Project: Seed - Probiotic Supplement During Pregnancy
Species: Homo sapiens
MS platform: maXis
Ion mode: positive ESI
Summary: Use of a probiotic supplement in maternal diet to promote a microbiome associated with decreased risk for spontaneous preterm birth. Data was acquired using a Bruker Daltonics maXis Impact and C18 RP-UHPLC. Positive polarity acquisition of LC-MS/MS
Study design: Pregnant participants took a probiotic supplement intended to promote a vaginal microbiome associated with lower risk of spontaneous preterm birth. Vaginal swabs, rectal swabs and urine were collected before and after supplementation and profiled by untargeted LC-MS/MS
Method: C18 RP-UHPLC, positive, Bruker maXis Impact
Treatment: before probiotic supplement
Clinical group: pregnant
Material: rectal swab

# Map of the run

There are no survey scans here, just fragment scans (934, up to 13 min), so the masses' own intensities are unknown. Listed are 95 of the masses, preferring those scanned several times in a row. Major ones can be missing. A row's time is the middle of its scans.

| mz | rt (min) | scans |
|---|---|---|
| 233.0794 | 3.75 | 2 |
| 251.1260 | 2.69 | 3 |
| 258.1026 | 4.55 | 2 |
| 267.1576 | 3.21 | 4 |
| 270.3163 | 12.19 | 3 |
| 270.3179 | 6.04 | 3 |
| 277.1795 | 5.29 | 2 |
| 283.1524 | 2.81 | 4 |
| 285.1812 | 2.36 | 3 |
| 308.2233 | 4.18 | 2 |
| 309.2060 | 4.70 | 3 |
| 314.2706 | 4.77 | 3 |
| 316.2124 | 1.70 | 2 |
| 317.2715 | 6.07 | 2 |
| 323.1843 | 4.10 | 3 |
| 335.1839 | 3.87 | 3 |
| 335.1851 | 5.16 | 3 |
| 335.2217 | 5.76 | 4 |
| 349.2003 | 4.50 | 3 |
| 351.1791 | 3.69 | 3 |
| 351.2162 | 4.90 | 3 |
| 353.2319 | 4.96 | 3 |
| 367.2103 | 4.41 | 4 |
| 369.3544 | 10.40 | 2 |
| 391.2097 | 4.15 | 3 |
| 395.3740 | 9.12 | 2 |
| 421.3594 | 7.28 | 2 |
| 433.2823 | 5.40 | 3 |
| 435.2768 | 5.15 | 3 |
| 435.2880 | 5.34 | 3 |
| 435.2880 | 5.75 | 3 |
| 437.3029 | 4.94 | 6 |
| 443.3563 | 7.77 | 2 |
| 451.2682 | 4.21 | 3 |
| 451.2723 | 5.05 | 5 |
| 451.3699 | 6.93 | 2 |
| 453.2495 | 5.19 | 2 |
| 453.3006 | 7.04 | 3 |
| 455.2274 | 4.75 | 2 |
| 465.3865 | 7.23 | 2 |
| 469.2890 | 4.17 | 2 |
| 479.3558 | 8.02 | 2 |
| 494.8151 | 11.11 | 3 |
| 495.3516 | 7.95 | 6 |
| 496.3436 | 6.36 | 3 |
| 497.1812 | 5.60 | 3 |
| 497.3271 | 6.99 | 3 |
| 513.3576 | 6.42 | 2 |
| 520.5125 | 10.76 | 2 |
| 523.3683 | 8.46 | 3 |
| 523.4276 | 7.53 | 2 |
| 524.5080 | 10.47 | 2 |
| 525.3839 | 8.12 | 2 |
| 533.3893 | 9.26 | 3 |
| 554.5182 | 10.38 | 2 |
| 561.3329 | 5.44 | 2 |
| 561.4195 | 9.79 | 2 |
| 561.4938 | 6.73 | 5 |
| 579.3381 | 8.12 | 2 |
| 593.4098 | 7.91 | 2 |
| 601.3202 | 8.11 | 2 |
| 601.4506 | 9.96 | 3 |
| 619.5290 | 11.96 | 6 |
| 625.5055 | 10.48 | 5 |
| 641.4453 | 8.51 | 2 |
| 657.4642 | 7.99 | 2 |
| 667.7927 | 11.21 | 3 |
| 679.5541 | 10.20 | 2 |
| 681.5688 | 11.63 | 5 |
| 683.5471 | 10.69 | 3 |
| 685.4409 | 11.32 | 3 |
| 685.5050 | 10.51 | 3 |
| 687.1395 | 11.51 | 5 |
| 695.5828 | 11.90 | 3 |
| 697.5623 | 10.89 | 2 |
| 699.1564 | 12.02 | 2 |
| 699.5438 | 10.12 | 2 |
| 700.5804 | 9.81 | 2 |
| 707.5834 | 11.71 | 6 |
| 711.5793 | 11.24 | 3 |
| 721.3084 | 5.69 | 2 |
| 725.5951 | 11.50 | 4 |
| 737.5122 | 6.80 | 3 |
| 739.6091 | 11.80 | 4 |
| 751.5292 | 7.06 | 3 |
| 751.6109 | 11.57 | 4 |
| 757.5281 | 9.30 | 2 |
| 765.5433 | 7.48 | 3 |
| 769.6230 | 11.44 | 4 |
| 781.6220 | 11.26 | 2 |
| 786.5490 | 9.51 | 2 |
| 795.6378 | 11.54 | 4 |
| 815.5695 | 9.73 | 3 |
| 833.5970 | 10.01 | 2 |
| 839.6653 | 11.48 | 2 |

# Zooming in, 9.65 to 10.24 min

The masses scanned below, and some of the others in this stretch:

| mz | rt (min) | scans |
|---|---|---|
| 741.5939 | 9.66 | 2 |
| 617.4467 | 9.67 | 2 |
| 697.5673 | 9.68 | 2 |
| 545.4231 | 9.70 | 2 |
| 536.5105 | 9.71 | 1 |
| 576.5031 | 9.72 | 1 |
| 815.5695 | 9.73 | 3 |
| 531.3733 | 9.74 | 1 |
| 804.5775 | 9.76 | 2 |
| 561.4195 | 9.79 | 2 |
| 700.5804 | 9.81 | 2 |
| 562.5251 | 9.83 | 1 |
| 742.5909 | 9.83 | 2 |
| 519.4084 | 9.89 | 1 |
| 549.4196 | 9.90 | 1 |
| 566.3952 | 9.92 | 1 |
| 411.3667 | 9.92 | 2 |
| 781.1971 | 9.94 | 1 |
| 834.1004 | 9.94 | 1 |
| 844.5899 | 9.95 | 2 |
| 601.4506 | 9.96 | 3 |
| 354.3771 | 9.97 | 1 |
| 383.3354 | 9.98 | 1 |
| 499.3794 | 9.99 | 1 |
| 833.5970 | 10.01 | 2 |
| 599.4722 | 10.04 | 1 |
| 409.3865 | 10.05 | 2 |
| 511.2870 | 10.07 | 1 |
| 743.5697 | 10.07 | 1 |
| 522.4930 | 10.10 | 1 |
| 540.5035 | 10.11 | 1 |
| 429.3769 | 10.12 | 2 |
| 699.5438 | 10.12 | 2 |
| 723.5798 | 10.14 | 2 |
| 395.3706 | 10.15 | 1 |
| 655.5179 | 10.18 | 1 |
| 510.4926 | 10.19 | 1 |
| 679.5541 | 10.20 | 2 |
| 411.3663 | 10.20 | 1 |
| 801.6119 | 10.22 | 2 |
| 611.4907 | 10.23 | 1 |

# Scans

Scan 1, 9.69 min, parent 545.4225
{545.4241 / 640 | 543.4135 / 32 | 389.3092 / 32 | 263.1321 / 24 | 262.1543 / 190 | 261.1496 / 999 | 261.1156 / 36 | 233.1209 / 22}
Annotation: C32H58NaO5+; most likely C32H58O5 as [M+Na]+. No structure assigned. Estimated probability 0.88.
Chance of each structure for C32H58O5 [M+Na]+: 0.04 CCCCCCCCCCCCCCCCCC(=O)OC1CCC(C)C23OC(C)C(CC(O)C12C)C3O (in silico); 0.03 CCCCCCCCCCCCCCCCCC(=O)OC1CCC(O)C2CC(=O)OC(C)CCCCC12 (in silico); 0.03 CCCCCCCCCCCCCCCCCOC1OC2OC3(C)CCC4C(C)CCC(C1C)C24OO3 (in silico); 0.90 not listed

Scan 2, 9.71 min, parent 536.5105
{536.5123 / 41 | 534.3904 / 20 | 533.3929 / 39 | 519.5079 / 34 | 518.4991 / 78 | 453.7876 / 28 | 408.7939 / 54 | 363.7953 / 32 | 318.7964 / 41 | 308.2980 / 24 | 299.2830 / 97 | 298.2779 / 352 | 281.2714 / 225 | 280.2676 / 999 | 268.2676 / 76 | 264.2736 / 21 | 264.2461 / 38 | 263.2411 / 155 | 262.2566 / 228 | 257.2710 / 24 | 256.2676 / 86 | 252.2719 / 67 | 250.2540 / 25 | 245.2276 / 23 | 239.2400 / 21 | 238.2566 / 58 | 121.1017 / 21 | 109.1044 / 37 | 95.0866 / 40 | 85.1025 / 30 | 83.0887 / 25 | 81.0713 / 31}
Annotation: C34H66NO3+; most likely C34H65NO3 as [M+H]+. No structure assigned. Estimated probability 0.93.
Peak formulas, by exact mass: m/z 536.5123 C34H66NO3+ (precursor); m/z 518.4991 C34H64NO2+ (loss of H2O); m/z 298.2779 C18H36NO2+; m/z 280.2676 C18H34NO+; m/z 268.2676 C17H34NO+; m/z 263.2411 C18H31O+; m/z 262.2566 C18H32N+; m/z 256.2676 C16H34NO+; m/z 252.2719 C17H34N+; m/z 238.2566 C16H32N+

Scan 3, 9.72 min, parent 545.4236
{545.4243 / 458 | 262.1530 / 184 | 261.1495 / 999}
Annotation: C32H58NaO5+; most likely C32H58O5 as [M+Na]+. No structure assigned. Estimated probability 0.88.
Chance of each structure for C32H58O5 [M+Na]+: 0.04 CCCCCCCCCCCCCCCCCC(=O)OC1CCC(C)C23OC(C)C(CC(O)C12C)C3O (in silico); 0.03 CCCCCCCCCCCCCCCCCC(=O)OC1CCC(O)C2CC(=O)OC(C)CCCCC12 (in silico); 0.03 CCCCCCCCCCCCCCCCCOC1OC2OC3(C)CCC4C(C)CCC(C1C)C24OO3 (in silico); 0.90 not listed

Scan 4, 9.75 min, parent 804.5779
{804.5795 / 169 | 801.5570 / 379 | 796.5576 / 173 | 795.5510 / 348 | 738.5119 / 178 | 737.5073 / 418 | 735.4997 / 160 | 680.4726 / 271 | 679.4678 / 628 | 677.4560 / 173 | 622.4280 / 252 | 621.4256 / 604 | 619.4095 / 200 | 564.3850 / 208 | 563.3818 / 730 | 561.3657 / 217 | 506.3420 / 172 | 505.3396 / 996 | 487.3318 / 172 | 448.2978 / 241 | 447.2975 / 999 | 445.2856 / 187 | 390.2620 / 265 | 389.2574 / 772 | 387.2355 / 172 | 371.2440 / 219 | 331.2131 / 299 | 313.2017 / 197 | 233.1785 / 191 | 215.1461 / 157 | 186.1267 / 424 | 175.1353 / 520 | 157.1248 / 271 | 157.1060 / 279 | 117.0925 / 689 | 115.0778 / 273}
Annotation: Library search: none. No confident formula. Small ions: 157.1248 C9H17O2+, 115.0778 C6H11O2+.

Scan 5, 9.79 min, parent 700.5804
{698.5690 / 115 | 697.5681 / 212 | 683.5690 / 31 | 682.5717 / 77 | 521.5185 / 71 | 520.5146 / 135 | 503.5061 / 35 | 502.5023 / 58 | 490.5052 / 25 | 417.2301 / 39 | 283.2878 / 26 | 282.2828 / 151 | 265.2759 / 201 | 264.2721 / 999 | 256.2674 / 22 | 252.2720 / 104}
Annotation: Level 3: HexCer 18:1;O2/16:0 | C40H77NO8 | [M+H]+. Double-bond positions are not determined.
Peak formulas, by exact mass: m/z 682.5717 C40H76NO7+ (loss of H2O); m/z 520.5146 C34H66NO2+; m/z 502.5023 C34H64NO+; m/z 282.2828 C18H36NO+; m/z 264.2721 C18H34N+; m/z 252.2720 C17H34N+

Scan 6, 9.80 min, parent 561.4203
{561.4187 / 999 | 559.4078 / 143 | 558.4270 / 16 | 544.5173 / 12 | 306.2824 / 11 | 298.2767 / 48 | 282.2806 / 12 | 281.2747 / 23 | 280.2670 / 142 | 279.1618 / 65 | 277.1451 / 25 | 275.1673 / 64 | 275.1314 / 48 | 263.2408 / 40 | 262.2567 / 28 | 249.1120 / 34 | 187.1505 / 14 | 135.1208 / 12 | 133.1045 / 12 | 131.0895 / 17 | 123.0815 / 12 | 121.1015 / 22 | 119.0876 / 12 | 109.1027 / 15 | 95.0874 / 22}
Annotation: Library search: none. No confident formula. Small ions: 109.1027 C8H13+, 95.0874 C7H11+.

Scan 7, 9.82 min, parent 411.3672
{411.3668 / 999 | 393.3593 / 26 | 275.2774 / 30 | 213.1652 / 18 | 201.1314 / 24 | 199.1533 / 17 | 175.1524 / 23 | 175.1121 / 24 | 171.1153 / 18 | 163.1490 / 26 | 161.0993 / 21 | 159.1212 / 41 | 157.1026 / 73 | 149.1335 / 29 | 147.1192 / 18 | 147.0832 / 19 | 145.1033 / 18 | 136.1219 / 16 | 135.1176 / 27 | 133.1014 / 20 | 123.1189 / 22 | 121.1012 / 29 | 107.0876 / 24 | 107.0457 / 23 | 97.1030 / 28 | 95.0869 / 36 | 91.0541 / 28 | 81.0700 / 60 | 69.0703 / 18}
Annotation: Best ion formula, uncertain: C29H47O+. Estimated probability 0.55.
Peak formulas, by exact mass: m/z 411.3668 C29H47O+ (precursor); m/z 275.2774 C20H35+; m/z 213.1652 C16H21+; m/z 175.1121 C12H15O+; m/z 163.1490 C12H19+; m/z 157.1026 C12H13+; m/z 149.1335 C11H17+; m/z 147.1192 C11H15+; m/z 147.0832 C10H11O+; m/z 145.1033 C11H13+; m/z 135.1176 C10H15+; m/z 133.1014 C10H13+; m/z 123.1189 C9H15+; m/z 121.1012 C9H13+; m/z 107.0876 C8H11+; m/z 97.1030 C7H13+; m/z 95.0869 C7H11+; m/z 91.0541 C7H7+; m/z 81.0700 C6H9+; m/z 69.0703 C5H9+

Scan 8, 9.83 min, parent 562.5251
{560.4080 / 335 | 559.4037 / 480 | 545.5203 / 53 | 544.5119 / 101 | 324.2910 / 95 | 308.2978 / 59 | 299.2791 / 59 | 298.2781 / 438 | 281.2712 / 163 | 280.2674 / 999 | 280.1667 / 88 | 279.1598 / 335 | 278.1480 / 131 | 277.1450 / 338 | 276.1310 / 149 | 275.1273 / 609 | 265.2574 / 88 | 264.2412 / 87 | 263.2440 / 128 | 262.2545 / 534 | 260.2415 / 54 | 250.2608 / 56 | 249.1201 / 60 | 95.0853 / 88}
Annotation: Likely the lipid Cer 36:3;O2 (C36H67NO3, [M+H]+).

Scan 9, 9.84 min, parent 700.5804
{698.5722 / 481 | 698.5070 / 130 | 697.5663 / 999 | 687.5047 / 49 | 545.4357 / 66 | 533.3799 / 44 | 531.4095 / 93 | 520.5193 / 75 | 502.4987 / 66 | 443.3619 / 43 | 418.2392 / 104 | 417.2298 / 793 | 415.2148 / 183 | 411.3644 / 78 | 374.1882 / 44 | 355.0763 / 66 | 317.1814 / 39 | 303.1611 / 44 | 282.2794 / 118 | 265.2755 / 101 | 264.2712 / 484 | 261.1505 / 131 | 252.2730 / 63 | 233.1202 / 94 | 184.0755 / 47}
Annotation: Fragments are those of a hexosylceramide. Mass fits HexCer 18:1;O2/16:0, C40H77NO8, as [M+H]+.
Peak formulas, by exact mass: m/z 502.4987 C34H64NO+; m/z 303.1611 C18H23O4+; m/z 282.2794 C18H36NO+; m/z 264.2712 C18H34N+; m/z 261.1505 C16H21O3+; m/z 252.2730 C17H34N+; m/z 233.1202 C14H17O3+

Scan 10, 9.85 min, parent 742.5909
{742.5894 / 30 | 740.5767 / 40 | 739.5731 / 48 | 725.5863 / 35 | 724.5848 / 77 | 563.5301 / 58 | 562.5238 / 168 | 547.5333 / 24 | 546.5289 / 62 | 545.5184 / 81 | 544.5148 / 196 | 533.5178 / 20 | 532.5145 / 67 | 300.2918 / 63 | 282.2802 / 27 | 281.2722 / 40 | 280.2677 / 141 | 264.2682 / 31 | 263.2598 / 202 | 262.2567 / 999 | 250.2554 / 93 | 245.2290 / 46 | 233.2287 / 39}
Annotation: C42H80NO9+; most likely C42H79NO9 as [M+H]+. No structure assigned. Estimated probability 0.99.
Peak formulas, by exact mass: m/z 742.5894 C42H80NO9+ (precursor); m/z 724.5848 C42H78NO8+ (loss of H2O); m/z 562.5238 C36H68NO3+; m/z 546.5289 C36H68NO2+; m/z 544.5148 C36H66NO2+; m/z 532.5145 C35H66NO2+; m/z 300.2918 C18H38NO2+; m/z 280.2677 C18H34NO+; m/z 262.2567 C18H32N+; m/z 250.2554 C17H32N+; m/z 245.2290 C18H29+

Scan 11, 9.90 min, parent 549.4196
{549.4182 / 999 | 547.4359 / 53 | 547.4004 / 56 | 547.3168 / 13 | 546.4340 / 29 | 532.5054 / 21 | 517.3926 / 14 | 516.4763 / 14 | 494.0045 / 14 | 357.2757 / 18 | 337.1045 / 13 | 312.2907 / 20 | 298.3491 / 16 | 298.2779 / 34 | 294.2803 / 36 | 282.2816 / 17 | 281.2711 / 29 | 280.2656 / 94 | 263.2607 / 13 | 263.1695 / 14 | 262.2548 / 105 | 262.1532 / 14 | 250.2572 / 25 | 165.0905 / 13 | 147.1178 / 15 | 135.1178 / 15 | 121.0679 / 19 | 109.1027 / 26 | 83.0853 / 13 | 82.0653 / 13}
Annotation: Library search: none. No confident formula. Mass differences fit CH4O to 517.3926. Small ions: 109.1027 C8H13+, 83.0853 C6H11+.

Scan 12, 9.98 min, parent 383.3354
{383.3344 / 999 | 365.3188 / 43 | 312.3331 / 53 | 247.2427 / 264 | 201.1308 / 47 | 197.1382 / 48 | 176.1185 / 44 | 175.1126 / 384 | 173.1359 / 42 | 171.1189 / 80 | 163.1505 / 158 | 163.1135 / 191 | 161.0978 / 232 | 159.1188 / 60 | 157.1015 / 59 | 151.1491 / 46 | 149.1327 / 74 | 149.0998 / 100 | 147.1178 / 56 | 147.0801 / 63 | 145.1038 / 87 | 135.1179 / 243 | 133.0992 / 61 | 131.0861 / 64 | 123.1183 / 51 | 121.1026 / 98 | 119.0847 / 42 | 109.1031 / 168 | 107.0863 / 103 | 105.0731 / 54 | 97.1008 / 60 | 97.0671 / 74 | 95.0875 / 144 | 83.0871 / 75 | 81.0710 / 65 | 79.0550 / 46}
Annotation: [M+H]+ of C27H42O; best candidate, uncertain: CC(C)CCCC(C)C1CCC2C3=CC=C4CC(=O)CCC4(C)C3CCC21C. Estimated probability 0.64. Class: Steroids and steroid derivatives.
Peak formulas, by exact mass: m/z 383.3344 C27H43O+ (precursor); m/z 247.2427 C18H31+; m/z 201.1308 C14H17O+; m/z 175.1126 C12H15O+; m/z 171.1189 C13H15+; m/z 163.1505 C12H19+; m/z 163.1135 C11H15O+; m/z 161.0978 C11H13O+; m/z 159.1188 C12H15+; m/z 157.1015 C12H13+; m/z 151.1491 C11H19+; m/z 149.1327 C11H17+; m/z 147.1178 C11H15+; m/z 147.0801 C10H11O+; m/z 145.1038 C11H13+; m/z 135.1179 C10H15+; m/z 131.0861 C10H11+; m/z 123.1183 C9H15+; m/z 121.1026 C9H13+; m/z 119.0847 C9H11+; m/z 109.1031 C8H13+; m/z 107.0863 C8H11+; m/z 97.1008 C7H13+; m/z 97.0671 C6H9O+; m/z 95.0875 C7H11+; m/z 83.0871 C6H11+; m/z 81.0710 C6H9+; m/z 79.0550 C6H7+
Chance of each structure for C27H42O [M+H]+: 0.64 CC(C)CCCC(C)C1CCC2C3=CC=C4CC(=O)CCC4(C)C3CCC21C; 0.10 3,5-cholestadien-7-one, CC(C)CCCC(C)C1CCC2C3C(=O)C=C4C=CCCC4(C)C3CCC12C; 0.26 not listed

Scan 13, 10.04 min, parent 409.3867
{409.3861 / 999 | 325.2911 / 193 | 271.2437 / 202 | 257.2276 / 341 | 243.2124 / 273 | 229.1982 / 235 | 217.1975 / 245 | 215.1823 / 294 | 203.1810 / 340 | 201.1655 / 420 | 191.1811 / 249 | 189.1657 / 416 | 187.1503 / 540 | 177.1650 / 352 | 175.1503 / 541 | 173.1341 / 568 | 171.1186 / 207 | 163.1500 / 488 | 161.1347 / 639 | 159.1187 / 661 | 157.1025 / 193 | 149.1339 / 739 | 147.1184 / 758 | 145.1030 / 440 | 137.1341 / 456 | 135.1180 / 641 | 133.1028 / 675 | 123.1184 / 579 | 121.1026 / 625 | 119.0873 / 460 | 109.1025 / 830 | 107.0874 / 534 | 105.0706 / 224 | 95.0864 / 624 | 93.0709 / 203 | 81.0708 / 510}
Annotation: Composition C30H49+; not identified further. Estimated probability 0.93.
Peak formulas, by exact mass: m/z 409.3861 C30H49+ (precursor); m/z 325.2911 C24H37+ (loss of C6H12); m/z 271.2437 C20H31+; m/z 257.2276 C19H29+; m/z 243.2124 C18H27+; m/z 229.1982 C17H25+; m/z 217.1975 C16H25+; m/z 215.1823 C16H23+; m/z 203.1810 C15H23+; m/z 201.1655 C15H21+; m/z 191.1811 C14H23+; m/z 189.1657 C14H21+; m/z 187.1503 C14H19+; m/z 177.1650 C13H21+; m/z 175.1503 C13H19+; m/z 173.1341 C13H17+; m/z 171.1186 C13H15+; m/z 163.1500 C12H19+; m/z 161.1347 C12H17+; m/z 159.1187 C12H15+; m/z 157.1025 C12H13+; m/z 149.1339 C11H17+; m/z 147.1184 C11H15+; m/z 145.1030 C11H13+; m/z 137.1341 C10H17+; m/z 135.1180 C10H15+; m/z 133.1028 C10H13+; m/z 123.1184 C9H15+; m/z 121.1026 C9H13+; m/z 119.0873 C9H11+; m/z 109.1025 C8H13+; m/z 107.0874 C8H11+; m/z 105.0706 C8H9+; m/z 95.0864 C7H11+; m/z 93.0709 C7H9+; m/z 81.0708 C6H9+

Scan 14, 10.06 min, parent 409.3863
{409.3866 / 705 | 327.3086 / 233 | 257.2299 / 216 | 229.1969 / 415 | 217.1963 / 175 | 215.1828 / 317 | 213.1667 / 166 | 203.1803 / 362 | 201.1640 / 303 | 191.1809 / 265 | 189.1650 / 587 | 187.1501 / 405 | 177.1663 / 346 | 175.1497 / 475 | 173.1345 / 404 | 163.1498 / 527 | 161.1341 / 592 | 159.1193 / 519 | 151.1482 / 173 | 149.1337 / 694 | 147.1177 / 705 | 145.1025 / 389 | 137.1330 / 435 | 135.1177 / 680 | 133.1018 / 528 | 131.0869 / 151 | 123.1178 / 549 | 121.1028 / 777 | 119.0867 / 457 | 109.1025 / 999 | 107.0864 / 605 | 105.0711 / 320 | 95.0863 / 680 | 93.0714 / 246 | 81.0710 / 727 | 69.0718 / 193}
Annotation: Composition C30H49+; not identified further. Estimated probability 1.00.
Peak formulas, by exact mass: m/z 409.3866 C30H49+ (precursor); m/z 327.3086 C24H39+ (loss of C6H10); m/z 257.2299 C19H29+; m/z 229.1969 C17H25+; m/z 217.1963 C16H25+; m/z 215.1828 C16H23+; m/z 213.1667 C16H21+; m/z 203.1803 C15H23+; m/z 201.1640 C15H21+; m/z 191.1809 C14H23+; m/z 189.1650 C14H21+; m/z 187.1501 C14H19+; m/z 177.1663 C13H21+; m/z 175.1497 C13H19+; m/z 173.1345 C13H17+; m/z 163.1498 C12H19+; m/z 161.1341 C12H17+; m/z 159.1193 C12H15+; m/z 151.1482 C11H19+; m/z 149.1337 C11H17+; m/z 147.1177 C11H15+; m/z 145.1025 C11H13+; m/z 137.1330 C10H17+; m/z 135.1177 C10H15+; m/z 133.1018 C10H13+; m/z 131.0869 C10H11+; m/z 123.1178 C9H15+; m/z 121.1028 C9H13+; m/z 119.0867 C9H11+; m/z 109.1025 C8H13+; m/z 107.0864 C8H11+; m/z 105.0711 C8H9+; m/z 95.0863 C7H11+; m/z 93.0714 C7H9+; m/z 81.0710 C6H9+; m/z 69.0718 C5H9+

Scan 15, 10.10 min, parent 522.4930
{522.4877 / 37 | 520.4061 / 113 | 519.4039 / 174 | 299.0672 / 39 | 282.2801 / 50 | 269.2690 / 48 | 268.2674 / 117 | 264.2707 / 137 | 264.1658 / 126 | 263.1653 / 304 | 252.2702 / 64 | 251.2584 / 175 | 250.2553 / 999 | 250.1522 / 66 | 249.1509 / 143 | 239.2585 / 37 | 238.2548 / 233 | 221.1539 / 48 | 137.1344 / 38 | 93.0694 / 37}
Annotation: A weak lead: Cer 33:2;O2, C33H63NO3, [M+H]+. Estimated probability 0.55.
Peak formulas, by exact mass: m/z 522.4877 C33H64NO3+ (precursor); m/z 282.2801 C18H36NO+; m/z 268.2674 C17H34NO+; m/z 264.2707 C18H34N+; m/z 252.2702 C17H34N+; m/z 250.2553 C17H32N+; m/z 238.2548 C16H32N+; m/z 221.1539 C14H21O2+

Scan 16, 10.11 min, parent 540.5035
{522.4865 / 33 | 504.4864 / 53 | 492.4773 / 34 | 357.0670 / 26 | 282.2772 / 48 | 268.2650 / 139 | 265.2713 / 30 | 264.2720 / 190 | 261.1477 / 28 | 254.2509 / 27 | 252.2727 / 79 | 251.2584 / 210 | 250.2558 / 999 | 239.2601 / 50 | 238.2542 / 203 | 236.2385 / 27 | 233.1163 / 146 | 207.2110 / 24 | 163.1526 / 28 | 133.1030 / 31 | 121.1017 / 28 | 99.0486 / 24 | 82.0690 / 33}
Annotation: Composition C33H66NO4+; not identified further. Estimated probability 1.00.
Peak formulas, by exact mass: m/z 504.4864 C33H62NO2+ (loss of 2 H2O); m/z 268.2650 C17H34NO+; m/z 264.2720 C18H34N+; m/z 252.2727 C17H34N+; m/z 250.2558 C17H32N+; m/z 238.2542 C16H32N+

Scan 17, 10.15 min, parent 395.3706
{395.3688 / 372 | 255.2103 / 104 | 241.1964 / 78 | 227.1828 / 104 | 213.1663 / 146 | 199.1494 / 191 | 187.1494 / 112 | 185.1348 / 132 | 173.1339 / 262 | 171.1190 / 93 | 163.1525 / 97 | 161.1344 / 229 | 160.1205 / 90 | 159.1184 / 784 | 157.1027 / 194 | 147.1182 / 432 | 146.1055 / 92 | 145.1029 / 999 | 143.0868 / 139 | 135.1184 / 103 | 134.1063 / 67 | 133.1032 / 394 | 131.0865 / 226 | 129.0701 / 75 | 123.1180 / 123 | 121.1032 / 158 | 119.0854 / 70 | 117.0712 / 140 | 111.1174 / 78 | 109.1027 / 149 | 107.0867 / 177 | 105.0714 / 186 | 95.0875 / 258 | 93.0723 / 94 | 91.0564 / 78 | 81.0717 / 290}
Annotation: C29H47+; most likely C29H50O2 as [M+H-2H2O]+. No structure assigned. Estimated probability 0.90. Class: Steroids and steroid derivatives.
Peak formulas, by exact mass: m/z 395.3688 C29H47+ (precursor); m/z 255.2103 C19H27+; m/z 241.1964 C18H25+; m/z 227.1828 C17H23+; m/z 213.1663 C16H21+; m/z 199.1494 C15H19+; m/z 187.1494 C14H19+; m/z 185.1348 C14H17+; m/z 173.1339 C13H17+; m/z 171.1190 C13H15+; m/z 161.1344 C12H17+; m/z 159.1184 C12H15+; m/z 157.1027 C12H13+; m/z 147.1182 C11H15+; m/z 145.1029 C11H13+; m/z 143.0868 C11H11+; m/z 135.1184 C10H15+; m/z 133.1032 C10H13+; m/z 131.0865 C10H11+; m/z 129.0701 C10H9+; m/z 123.1180 C9H15+; m/z 121.1032 C9H13+; m/z 119.0854 C9H11+; m/z 117.0712 C9H9+; m/z 111.1174 C8H15+; m/z 109.1027 C8H13+; m/z 107.0867 C8H11+; m/z 105.0714 C8H9+; m/z 95.0875 C7H11+; m/z 93.0723 C7H9+; m/z 91.0564 C7H7+; m/z 81.0717 C6H9+

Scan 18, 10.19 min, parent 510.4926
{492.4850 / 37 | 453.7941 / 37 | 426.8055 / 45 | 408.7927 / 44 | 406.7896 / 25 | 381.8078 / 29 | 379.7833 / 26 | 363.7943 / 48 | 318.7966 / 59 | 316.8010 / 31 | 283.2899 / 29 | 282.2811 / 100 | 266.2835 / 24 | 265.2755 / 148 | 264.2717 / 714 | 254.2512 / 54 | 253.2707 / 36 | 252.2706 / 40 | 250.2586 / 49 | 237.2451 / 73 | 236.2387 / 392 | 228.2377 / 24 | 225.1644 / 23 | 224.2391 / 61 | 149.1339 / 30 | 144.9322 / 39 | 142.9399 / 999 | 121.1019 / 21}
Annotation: Lipid: Cer 32:1;O2 (C32H63NO3, [M+H]+). Only the total of carbons and double bonds is known.
Peak formulas, by exact mass: m/z 282.2811 C18H36NO+; m/z 264.2717 C18H34N+; m/z 254.2512 C16H32NO+; m/z 252.2706 C17H34N+; m/z 236.2387 C16H30N+; m/z 224.2391 C15H30N+

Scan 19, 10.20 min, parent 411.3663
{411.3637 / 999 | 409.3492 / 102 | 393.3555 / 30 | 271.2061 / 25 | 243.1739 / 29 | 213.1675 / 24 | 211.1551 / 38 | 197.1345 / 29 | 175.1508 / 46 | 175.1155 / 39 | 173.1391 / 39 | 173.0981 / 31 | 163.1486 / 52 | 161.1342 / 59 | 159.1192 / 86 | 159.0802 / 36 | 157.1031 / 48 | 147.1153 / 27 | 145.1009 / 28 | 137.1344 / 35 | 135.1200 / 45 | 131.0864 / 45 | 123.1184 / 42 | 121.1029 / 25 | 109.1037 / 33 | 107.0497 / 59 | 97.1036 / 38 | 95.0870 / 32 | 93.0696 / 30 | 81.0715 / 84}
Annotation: Best ion formula, uncertain: C29H47O+. Estimated probability 0.56.
Peak formulas, by exact mass: m/z 411.3637 C29H47O+ (precursor); m/z 393.3555 C29H45+ (loss of H2O); m/z 271.2061 C19H27O+; m/z 243.1739 C17H23O+; m/z 213.1675 C16H21+; m/z 197.1345 C15H17+; m/z 175.1508 C13H19+; m/z 173.0981 C12H13O+; m/z 163.1486 C12H19+; m/z 161.1342 C12H17+; m/z 159.1192 C12H15+; m/z 159.0802 C11H11O+; m/z 157.1031 C12H13+; m/z 145.1009 C11H13+; m/z 137.1344 C10H17+; m/z 131.0864 C10H11+; m/z 123.1184 C9H15+; m/z 121.1029 C9H13+; m/z 109.1037 C8H13+; m/z 107.0497 C7H7O+; m/z 97.1036 C7H13+; m/z 95.0870 C7H11+; m/z 93.0696 C7H9+; m/z 81.0715 C6H9+
Chance of each structure for C29H46O [M+H]+: 0.10 C=C(C(C)C)C1CC1C(C)C1CCC2C3CC=C4CC(O)CCC4(C)C3CCC12C; 0.09 CC(=CCC(C)C1CC1C)C1CCC2C3CC=C4CC(O)CCC4(C)C3CCC12C; 0.08 C=C(CCC(C)C1CC1C)C1CCC2C3CC=C4CC(O)CCC4(C)C3CCC12C; 0.04 C=CC(CCC(C)C1CCC2C3CC=C4CC(O)CCC4(C)C3CCC12C)=C(C)C; 0.69 not listed

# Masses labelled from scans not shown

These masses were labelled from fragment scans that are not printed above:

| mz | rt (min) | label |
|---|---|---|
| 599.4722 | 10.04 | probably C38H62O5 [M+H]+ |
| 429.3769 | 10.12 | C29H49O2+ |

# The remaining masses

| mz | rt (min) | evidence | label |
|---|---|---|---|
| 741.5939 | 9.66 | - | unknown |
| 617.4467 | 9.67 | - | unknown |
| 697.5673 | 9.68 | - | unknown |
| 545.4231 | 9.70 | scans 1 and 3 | probably C32H58O5 [M+Na]+ |
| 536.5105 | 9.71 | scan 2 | probably C34H65NO3 [M+H]+ |
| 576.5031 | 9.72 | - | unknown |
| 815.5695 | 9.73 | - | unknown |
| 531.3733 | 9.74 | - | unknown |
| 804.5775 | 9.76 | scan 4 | unknown |
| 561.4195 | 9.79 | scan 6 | unknown |
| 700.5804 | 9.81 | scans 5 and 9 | HexCer 18:1;O2/16:0, C40H77NO8 [M+H]+ |
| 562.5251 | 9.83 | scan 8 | likely Cer 36:3;O2, C36H67NO3 [M+H]+ |
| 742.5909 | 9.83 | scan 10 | probably C42H79NO9 [M+H]+ |
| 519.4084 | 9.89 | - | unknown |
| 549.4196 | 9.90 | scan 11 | unknown |
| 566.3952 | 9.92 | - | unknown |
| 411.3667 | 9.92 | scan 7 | tentatively C29H47O+ |
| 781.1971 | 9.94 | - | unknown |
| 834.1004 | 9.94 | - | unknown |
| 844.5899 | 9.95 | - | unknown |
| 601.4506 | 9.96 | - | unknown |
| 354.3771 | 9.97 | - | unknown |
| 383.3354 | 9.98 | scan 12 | tentatively CC(C)CCCC(C)C1CCC2C3=CC=C4CC(=O)CCC4(C)C3CCC21C, C27H42O [M+H]+ |
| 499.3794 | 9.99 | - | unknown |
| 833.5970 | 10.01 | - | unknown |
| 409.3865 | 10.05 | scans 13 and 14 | C30H49+ |
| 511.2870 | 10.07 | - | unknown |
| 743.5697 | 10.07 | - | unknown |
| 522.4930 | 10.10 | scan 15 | tentatively Cer 33:2;O2, C33H63NO3 [M+H]+ |
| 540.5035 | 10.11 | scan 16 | C33H66NO4+ |
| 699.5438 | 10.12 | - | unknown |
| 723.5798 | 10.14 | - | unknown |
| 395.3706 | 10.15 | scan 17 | probably C29H50O2 [M+H-2H2O]+ |
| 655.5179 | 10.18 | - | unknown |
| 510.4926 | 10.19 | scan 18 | Cer 32:1;O2, C32H63NO3 [M+H]+ |
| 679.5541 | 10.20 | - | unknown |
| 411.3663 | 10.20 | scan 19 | tentatively C29H47O+ |
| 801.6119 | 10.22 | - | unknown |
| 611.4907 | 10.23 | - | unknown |